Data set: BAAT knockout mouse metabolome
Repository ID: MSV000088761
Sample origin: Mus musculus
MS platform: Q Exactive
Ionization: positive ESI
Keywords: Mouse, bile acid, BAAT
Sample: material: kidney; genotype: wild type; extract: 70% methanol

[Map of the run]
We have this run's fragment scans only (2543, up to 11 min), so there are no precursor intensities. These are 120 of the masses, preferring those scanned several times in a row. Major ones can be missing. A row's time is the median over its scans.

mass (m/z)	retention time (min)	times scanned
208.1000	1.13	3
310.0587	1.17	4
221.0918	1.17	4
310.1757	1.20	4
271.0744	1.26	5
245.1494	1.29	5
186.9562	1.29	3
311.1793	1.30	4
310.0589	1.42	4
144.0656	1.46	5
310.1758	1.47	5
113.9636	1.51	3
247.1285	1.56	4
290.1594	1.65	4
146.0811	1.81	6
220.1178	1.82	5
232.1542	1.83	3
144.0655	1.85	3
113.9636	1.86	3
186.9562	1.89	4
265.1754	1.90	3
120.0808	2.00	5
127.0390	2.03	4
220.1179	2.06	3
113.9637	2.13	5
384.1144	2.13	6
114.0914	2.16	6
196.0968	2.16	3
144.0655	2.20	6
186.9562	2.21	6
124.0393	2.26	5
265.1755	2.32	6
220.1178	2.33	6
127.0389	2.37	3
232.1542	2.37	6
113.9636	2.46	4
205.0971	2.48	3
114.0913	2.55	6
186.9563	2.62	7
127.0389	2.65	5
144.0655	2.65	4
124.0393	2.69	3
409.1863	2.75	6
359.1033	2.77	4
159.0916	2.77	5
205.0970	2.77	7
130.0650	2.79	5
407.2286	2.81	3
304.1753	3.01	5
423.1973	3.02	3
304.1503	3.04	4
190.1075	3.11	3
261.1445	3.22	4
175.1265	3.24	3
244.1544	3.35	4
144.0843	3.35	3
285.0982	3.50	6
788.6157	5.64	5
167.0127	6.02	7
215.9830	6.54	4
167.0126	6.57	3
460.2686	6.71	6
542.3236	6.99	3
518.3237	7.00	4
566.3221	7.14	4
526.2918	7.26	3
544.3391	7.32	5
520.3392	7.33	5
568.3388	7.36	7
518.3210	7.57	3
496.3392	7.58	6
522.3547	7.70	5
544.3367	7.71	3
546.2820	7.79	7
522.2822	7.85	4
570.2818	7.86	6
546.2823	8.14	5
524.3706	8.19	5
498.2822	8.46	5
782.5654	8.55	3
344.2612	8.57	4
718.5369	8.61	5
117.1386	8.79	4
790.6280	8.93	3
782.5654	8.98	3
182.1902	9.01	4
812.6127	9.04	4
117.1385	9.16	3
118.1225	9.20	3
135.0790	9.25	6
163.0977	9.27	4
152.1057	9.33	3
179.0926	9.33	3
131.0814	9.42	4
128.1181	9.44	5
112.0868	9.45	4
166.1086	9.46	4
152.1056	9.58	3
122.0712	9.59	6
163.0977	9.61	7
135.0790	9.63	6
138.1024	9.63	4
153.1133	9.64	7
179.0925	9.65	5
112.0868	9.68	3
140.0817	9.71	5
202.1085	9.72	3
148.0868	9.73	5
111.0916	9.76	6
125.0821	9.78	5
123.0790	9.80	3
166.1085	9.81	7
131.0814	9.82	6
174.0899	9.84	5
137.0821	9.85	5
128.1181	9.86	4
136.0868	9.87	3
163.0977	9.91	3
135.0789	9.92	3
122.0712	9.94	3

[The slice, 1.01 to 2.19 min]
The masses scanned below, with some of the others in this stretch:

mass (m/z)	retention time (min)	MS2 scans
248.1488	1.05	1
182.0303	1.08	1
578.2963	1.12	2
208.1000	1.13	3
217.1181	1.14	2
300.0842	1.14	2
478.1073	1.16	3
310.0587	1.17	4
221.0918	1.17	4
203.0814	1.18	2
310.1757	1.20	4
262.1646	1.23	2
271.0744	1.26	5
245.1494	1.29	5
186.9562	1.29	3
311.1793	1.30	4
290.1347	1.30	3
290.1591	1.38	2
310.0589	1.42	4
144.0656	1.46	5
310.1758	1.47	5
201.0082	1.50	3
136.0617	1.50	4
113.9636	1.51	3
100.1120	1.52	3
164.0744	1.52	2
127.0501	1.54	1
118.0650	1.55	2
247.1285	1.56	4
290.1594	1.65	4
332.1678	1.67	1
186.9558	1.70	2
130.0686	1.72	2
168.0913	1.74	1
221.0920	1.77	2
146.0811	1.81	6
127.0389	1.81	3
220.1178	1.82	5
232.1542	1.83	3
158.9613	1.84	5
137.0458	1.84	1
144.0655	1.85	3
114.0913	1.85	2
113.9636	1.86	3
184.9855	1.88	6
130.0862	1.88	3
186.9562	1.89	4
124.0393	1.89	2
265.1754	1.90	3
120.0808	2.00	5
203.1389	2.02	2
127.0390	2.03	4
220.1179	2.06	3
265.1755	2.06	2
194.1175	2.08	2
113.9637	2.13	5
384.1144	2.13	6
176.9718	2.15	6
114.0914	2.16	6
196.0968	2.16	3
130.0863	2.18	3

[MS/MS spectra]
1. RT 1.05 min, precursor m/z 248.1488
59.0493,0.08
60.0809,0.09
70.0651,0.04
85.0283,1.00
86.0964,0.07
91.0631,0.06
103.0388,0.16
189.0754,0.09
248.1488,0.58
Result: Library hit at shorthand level: CAR 4:0;O | C11H21NO5 | [M+H]+. (acylcarnitine).
Assigned peaks:
  60.0809: C3H10N+
  85.0283: C4H5O2+
  103.0388: C4H7O3+
  189.0754: C8H13O5+ (C3H9N lost)
  248.1488: C11H22NO5+ precursor

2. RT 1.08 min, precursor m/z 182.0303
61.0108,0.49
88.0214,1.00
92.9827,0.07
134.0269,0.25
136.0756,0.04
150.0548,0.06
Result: C5H12NO2S2+; most likely C5H11NO2S2 as [M+H]+. No structure assigned. Likely class: Carboxylic acids and derivatives.
Assigned peaks:
  61.0108: C2H5S+
  88.0214: C3H6NS+ (C2H6O2S lost)
  92.9827: C2H5S2+ (C3H7NO2 lost)
  134.0269: C4H8NO2S+ (CH4S lost)
Chance of each structure for C5H11NO2S2 [M+H]+:
  33% CSCSCC(N)C(=O)O
  14% CSCNC(CS)C(=O)O (in silico)
  53% not listed

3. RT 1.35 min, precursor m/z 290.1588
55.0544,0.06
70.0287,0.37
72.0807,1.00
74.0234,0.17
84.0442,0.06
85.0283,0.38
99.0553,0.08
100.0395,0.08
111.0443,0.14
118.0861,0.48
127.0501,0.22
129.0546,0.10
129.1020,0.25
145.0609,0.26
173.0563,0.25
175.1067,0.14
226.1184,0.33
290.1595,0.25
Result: C13H24NO6+; most likely C13H23NO6 as [M+H]+. No structure assigned.
Assigned peaks:
  55.0544: C4H7+
  70.0287: C3H4NO+
  72.0807: C4H10N+
  74.0234: C2H4NO2+
  84.0442: C4H6NO+
  85.0283: C4H5O2+
  100.0395: C4H6NO2+
  111.0443: C6H7O2+
  118.0861: C5H12NO2+
  129.0546: C6H9O3+
  290.1595: C13H24NO6+ precursor

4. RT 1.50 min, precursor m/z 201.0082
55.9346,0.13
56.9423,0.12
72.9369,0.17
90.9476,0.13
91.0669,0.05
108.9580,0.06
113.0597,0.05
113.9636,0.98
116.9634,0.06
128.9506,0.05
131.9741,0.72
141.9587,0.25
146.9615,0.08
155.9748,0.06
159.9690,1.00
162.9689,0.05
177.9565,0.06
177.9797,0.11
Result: Likely inorganic or metal-containing ion.

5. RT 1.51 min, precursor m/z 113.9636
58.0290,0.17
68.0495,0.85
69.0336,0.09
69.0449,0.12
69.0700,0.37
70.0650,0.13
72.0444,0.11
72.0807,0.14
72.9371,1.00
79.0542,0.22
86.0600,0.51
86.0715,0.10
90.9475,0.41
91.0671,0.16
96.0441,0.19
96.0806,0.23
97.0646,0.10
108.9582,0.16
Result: Probably not a sample metabolite as such: iron adduct ion, FeC2H4NO+.

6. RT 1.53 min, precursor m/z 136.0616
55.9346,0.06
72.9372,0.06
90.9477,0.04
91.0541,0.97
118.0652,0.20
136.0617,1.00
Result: The ion is C5H6N5+.

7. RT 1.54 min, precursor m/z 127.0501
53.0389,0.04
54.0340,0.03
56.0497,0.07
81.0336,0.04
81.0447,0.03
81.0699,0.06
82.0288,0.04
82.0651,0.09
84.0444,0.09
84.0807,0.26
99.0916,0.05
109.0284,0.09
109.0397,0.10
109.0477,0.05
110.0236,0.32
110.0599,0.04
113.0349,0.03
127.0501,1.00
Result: Likely Thymine, Cc1cnc(O)nc1O (C5H6N2O2, [M+H]+). Likely class: Diazines.
Assigned peaks:
  53.0389: C4H5+ (CH2N2O2 lost)
  54.0340: C3H4N+ (C2H3NO2 lost)
  56.0497: C3H6N+ (C2HNO2 lost)
  81.0447: C4H5N2+ (CH2O2 lost)
  82.0288: C4H4NO+ (CH3NO lost)
  84.0444: C4H6NO+ (HNCO lost)
  109.0397: C5H5N2O+ (H2O lost)
  110.0236: C5H4NO2+ (NH3 lost)
  113.0349: C4H5N2O2+ (CH2 lost)
  127.0501: C5H7N2O2+ precursor
Chance of each structure for C5H6N2O2 [M+H]+:
  86% Thymine, Cc1cnc(O)nc1O
  14% not listed

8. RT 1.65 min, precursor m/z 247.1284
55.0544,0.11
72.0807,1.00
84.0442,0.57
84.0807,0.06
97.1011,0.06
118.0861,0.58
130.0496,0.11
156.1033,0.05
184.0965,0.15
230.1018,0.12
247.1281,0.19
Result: Likely gamma-glutamylvaline, CC(C)C(NC(=O)CCC(N)C(=O)O)C(=O)O (C10H18N2O5, [M+H]+). Likely class: Carboxylic acids and derivatives.
Assigned peaks:
  55.0544: C4H7+
  72.0807: C4H10N+ valine immonium
  84.0442: C4H6NO+
  84.0807: C5H10N+
  97.1011: C7H13+
  118.0861: C5H12NO2+ (piece *NC(C(=O)O)C(C)C)
  130.0496: C5H8NO3+ (piece *C(=O)CCC(N)C(=O)O)
  184.0965: C9H14NO3+ (CH5NO2 lost)
  230.1018: C10H16NO5+ (NH3 lost)
  247.1281: C10H19N2O5+ precursor
Chance of each structure for C10H18N2O5 [M+H]+:
  71% gamma-glutamylvaline, CC(C)C(NC(=O)CCC(N)C(=O)O)C(=O)O
  4% 2-amino-5-[[(1S)-1-carboxybutyl]amino]-5-oxopentanoic acid, CCCC(NC(=O)CCC(N)C(=O)O)C(=O)O
  25% not listed

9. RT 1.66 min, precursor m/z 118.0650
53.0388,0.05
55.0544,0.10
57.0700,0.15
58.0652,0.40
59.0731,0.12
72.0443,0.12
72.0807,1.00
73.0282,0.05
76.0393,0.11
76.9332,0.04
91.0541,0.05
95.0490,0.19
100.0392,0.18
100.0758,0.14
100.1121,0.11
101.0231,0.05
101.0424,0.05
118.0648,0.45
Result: The ion is C8H8N+. Much of the strong signal is not assigned to this ion.

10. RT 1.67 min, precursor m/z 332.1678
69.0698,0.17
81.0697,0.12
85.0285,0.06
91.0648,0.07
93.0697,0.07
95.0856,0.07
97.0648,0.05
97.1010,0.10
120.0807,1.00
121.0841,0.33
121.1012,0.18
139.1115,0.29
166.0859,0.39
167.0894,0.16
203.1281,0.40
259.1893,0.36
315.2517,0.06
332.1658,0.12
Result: The ion is C18H23N2O4+. The selected precursor is its M+1 isotope peak.

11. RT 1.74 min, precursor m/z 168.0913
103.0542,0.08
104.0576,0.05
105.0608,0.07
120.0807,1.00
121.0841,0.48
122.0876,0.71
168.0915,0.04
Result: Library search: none. No confident formula. By mass alone: 103.0542 C8H7+.

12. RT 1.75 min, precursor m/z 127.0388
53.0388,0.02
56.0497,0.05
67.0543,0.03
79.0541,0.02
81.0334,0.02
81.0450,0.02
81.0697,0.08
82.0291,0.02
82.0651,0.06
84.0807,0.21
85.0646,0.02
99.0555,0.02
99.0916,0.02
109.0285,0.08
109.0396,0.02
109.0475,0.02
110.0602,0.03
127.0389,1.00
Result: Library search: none. No confident formula. Mass differences fit H2O to 109.0285, CH2O2 to 81.0334. By mass alone: 109.0285 C6H5O2+, 82.0291 C4H4NO+, 81.0450 C4H5N2+, 81.0334 C5H5O+, 79.0541 C6H7+, 67.0543 C5H7+, 53.0388 C4H5+.

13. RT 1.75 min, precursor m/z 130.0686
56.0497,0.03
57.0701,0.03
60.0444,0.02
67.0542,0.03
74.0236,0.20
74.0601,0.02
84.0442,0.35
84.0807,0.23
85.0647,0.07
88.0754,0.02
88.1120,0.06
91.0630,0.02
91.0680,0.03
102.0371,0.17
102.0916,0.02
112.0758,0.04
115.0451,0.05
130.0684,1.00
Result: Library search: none. No confident formula. Mass differences fit C2H4 to 102.0371. By mass alone: 84.0807 C5H10N+, 67.0542 C5H7+, 57.0701 C4H9+, 56.0497 C3H6N+. Often a marker: 84.0807 (lysine or pipecolate immonium); isomers are possible.

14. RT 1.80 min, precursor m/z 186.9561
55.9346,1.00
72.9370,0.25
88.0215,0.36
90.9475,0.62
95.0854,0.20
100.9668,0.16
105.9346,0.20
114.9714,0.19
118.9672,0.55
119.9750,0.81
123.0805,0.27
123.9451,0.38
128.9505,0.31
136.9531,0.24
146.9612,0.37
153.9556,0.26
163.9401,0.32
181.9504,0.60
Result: Likely inorganic or metal-containing ion.

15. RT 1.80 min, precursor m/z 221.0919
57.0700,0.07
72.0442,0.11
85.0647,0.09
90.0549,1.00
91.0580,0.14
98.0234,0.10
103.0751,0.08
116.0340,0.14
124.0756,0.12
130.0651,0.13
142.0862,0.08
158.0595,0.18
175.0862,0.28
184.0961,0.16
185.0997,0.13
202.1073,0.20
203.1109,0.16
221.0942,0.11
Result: Best ion formula, uncertain: C11H13N2O3+.
Assigned peaks:
  57.0700: C4H9+
  72.0442: C3H6NO+
  85.0647: C5H9O+
  90.0549: C3H8NO2+
  98.0234: C4H4NO2+
  116.0340: C4H6NO3+
  124.0756: C7H10NO+ (C4H3NO2 lost)
  130.0651: C9H8N+ (C2H5NO3 lost)
  158.0595: C10H8NO+ (CH5NO2 lost)
  175.0862: C10H11N2O+ (CH2O2 lost)
  221.0942: C11H13N2O3+ precursor
Chance of each structure for C11H12N2O3 [M+H]+:
  15% Oxindolylalanine, NC(CC1C(=O)Nc2ccccc21)C(=O)O
  85% not listed

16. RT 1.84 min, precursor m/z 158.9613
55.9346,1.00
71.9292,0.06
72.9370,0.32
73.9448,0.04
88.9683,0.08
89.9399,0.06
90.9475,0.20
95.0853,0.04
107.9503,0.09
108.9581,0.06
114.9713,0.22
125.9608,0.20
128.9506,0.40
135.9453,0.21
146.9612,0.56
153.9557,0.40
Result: Likely salt cluster ion.

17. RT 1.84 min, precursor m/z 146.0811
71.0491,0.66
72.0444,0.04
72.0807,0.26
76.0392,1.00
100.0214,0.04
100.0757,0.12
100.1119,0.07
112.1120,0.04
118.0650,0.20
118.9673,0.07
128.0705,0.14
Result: [M+H]+ of C6H11NO3; best candidate, uncertain: N-Isobutyrylglycine, CC(C)C(=O)NCC(=O)O. Likely class: Carboxylic acids and derivatives.
Assigned peaks:
  71.0491: C4H7O+ (C2H5NO2 lost)
  72.0444: C3H6NO+ (C3H6O2 lost)
  72.0807: C4H10N+ (C2H2O3 lost)
  76.0392: C2H6NO2+ (C4H6O lost)
  100.0757: C5H10NO+ (CH2O2 lost)
  128.0705: C6H10NO2+ (H2O lost)
Chance of each structure for C6H11NO3 [M+H]+:
  66% N-Isobutyrylglycine, CC(C)C(=O)NCC(=O)O
  7% N-butyrylglycine, CCCC(=O)NCC(=O)O
  27% not listed

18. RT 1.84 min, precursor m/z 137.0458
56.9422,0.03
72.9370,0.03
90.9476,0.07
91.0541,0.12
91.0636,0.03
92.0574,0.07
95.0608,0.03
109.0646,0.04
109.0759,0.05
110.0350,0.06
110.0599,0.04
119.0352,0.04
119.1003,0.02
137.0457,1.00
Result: The ion is C5H5N4O+.

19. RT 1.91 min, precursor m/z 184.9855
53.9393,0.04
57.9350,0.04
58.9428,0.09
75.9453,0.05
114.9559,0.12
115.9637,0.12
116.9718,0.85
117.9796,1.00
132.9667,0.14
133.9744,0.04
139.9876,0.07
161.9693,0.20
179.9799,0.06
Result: Likely inorganic or metal-containing ion.

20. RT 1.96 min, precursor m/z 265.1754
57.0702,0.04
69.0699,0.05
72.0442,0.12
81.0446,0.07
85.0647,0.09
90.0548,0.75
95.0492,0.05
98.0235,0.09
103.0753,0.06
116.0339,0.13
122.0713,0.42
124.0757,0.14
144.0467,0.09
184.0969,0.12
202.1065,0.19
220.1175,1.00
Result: C11H25N2O5+; most likely C11H21NO5 as [M+NH4]+. No structure assigned. Likely class: Carboxylic acids and derivatives.
Assigned peaks:
  57.0702: C4H9+
  69.0699: C5H9+
  72.0442: C3H6NO+
  81.0446: C4H5N2+
  85.0647: C5H9O+
  90.0548: C3H8NO2+
  95.0492: C6H7O+
  98.0235: C4H4NO2+
  103.0753: C5H11O2+
  116.0339: C4H6NO3+
  184.0969: C9H14NO3+
  202.1065: C9H16NO4+
  220.1175: C9H18NO5+ (C2H7N lost)
Chance of each structure for C11H21NO5 [M+NH4]+:
  18% CCOC(=O)CCNC(=O)C(O)C(C)(C)CO
  4% CCOCC(C)(C)C(O)C(=O)NCCC(=O)O
  78% not listed

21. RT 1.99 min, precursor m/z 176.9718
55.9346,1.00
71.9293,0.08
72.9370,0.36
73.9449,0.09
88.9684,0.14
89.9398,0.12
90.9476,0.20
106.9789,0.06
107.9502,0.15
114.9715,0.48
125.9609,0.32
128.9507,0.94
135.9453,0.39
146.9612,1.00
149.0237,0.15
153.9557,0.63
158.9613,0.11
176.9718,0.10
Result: Likely inorganic or metal-containing ion.

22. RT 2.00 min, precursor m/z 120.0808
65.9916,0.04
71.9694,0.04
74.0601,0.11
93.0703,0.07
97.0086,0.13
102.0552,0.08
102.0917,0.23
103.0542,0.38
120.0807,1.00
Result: The ion is C8H10N+.

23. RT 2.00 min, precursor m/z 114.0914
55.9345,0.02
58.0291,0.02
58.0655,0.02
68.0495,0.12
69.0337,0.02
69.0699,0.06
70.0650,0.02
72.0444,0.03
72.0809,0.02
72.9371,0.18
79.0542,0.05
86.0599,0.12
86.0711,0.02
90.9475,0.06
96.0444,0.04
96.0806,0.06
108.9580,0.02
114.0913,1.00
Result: C6H12NO+; most likely C6H11NO as [M+H]+. No structure assigned.
Assigned peaks:
  58.0291: C2H4NO+ (C4H8 lost)
  58.0655: C3H8N+ (C3H4O lost)
  68.0495: C4H6N+ (C2H6O lost)
  69.0337: C4H5O+ (C2H7N lost)
  69.0699: C5H9+ (CH3NO lost)
  70.0650: C4H8N+ (C2H4O lost)
  72.0444: C3H6NO+ (C3H6 lost)
  72.0809: C4H10N+ (C2H2O lost)
  79.0542: C6H7+ (H2O + NH3 lost)
  86.0599: C4H8NO+ (C2H4 lost)
  96.0806: C6H10N+ (H2O lost)
  114.0913: C6H12NO+ precursor
Chance of each structure for C6H11NO [M+H]+:
  42% Caprolactam, OC1=NCCCCC1
  3% cyclopentanecarboxamide, NC(=O)C1CCCC1
  3% 2-hydroxyhexanenitrile, CCCCC(O)C#N
  52% not listed

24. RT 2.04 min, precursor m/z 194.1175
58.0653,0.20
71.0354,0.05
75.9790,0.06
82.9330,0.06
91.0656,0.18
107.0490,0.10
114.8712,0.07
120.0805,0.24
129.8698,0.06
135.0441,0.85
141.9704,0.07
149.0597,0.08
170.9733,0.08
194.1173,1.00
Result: C11H16NO2+; most likely C11H15NO2 as [M+H]+. No structure assigned.
Assigned peaks:
  58.0653: C3H8N+
  107.0490: C7H7O+ (C4H9NO lost)
  120.0805: C8H10N+ (C3H6O2 lost)
  135.0441: C8H7O2+ (C3H9N lost)
  149.0597: C9H9O2+ (C2H7N lost)
  194.1173: C11H16NO2+ precursor

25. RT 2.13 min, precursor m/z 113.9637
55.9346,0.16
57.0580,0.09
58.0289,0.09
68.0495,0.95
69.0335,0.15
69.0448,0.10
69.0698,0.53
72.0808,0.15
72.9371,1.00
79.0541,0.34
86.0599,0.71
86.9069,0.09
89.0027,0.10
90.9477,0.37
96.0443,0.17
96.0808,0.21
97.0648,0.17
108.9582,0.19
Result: Probably not a sample metabolite as such: iron adduct ion, FeC2H4NO+.

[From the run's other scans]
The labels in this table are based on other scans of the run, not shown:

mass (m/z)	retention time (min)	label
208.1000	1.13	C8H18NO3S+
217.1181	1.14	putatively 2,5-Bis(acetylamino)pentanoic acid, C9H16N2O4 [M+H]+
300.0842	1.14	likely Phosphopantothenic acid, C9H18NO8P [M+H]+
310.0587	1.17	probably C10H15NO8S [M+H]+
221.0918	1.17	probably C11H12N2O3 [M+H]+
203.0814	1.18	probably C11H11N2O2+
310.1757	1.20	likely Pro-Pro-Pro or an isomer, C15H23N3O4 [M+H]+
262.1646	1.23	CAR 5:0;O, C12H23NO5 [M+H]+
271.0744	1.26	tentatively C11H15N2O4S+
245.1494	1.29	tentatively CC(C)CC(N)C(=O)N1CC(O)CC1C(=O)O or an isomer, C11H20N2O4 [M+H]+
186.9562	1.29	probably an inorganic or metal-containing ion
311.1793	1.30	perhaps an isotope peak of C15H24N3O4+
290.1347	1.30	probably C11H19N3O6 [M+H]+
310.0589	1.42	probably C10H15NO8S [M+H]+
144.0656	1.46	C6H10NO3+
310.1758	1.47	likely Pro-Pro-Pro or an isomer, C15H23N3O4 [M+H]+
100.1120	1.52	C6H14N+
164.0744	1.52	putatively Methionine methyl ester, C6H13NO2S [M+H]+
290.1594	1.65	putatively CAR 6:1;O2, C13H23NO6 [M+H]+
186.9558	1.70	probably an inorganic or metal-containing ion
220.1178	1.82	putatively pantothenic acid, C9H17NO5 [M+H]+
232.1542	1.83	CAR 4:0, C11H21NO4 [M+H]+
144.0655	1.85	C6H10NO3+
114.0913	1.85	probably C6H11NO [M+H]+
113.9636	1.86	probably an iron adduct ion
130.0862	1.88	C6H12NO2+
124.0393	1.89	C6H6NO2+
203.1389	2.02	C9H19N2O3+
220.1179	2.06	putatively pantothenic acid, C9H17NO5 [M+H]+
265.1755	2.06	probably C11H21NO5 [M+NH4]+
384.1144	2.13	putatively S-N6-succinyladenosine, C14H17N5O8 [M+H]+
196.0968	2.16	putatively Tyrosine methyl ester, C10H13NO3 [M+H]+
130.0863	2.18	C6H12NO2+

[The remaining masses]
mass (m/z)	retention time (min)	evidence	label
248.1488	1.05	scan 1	putatively CAR 4:0;O, C11H21NO5 [M+H]+
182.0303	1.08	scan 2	probably C5H11NO2S2 [M+H]+
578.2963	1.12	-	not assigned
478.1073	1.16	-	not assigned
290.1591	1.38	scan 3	probably C13H23NO6 [M+H]+
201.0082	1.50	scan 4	probably an inorganic or metal-containing ion
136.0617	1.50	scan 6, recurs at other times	probably C5H6N5+ (perhaps background, or a peak's tail)
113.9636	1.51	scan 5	probably an iron adduct ion
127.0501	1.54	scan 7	likely Thymine, C5H6N2O2 [M+H]+
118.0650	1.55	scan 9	probably C8H8N+ (the spectrum may be mixed)
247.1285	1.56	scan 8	likely gamma-glutamylvaline, C10H18N2O5 [M+H]+
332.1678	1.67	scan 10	perhaps an isotope peak of C18H23N2O4+
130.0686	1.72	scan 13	not assigned
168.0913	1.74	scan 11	not assigned
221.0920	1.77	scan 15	tentatively C11H13N2O3+
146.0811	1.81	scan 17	tentatively N-Isobutyrylglycine, C6H11NO3 [M+H]+
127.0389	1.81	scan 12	not assigned
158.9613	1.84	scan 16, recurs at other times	probably a salt cluster ion (perhaps background, or a peak's tail)
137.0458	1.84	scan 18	probably C5H5N4O+
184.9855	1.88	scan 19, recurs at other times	probably an inorganic or metal-containing ion (perhaps background, or a peak's tail)
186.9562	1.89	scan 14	probably an inorganic or metal-containing ion
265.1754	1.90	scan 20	probably C11H21NO5 [M+NH4]+
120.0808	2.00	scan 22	probably C8H10N+
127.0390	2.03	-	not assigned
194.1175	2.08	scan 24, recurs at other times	probably C11H15NO2 [M+H]+ (perhaps background, or a peak's tail)
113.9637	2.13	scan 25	probably an iron adduct ion
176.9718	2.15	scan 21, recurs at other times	probably an inorganic or metal-containing ion (perhaps background, or a peak's tail)
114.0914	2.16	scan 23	probably C6H11NO [M+H]+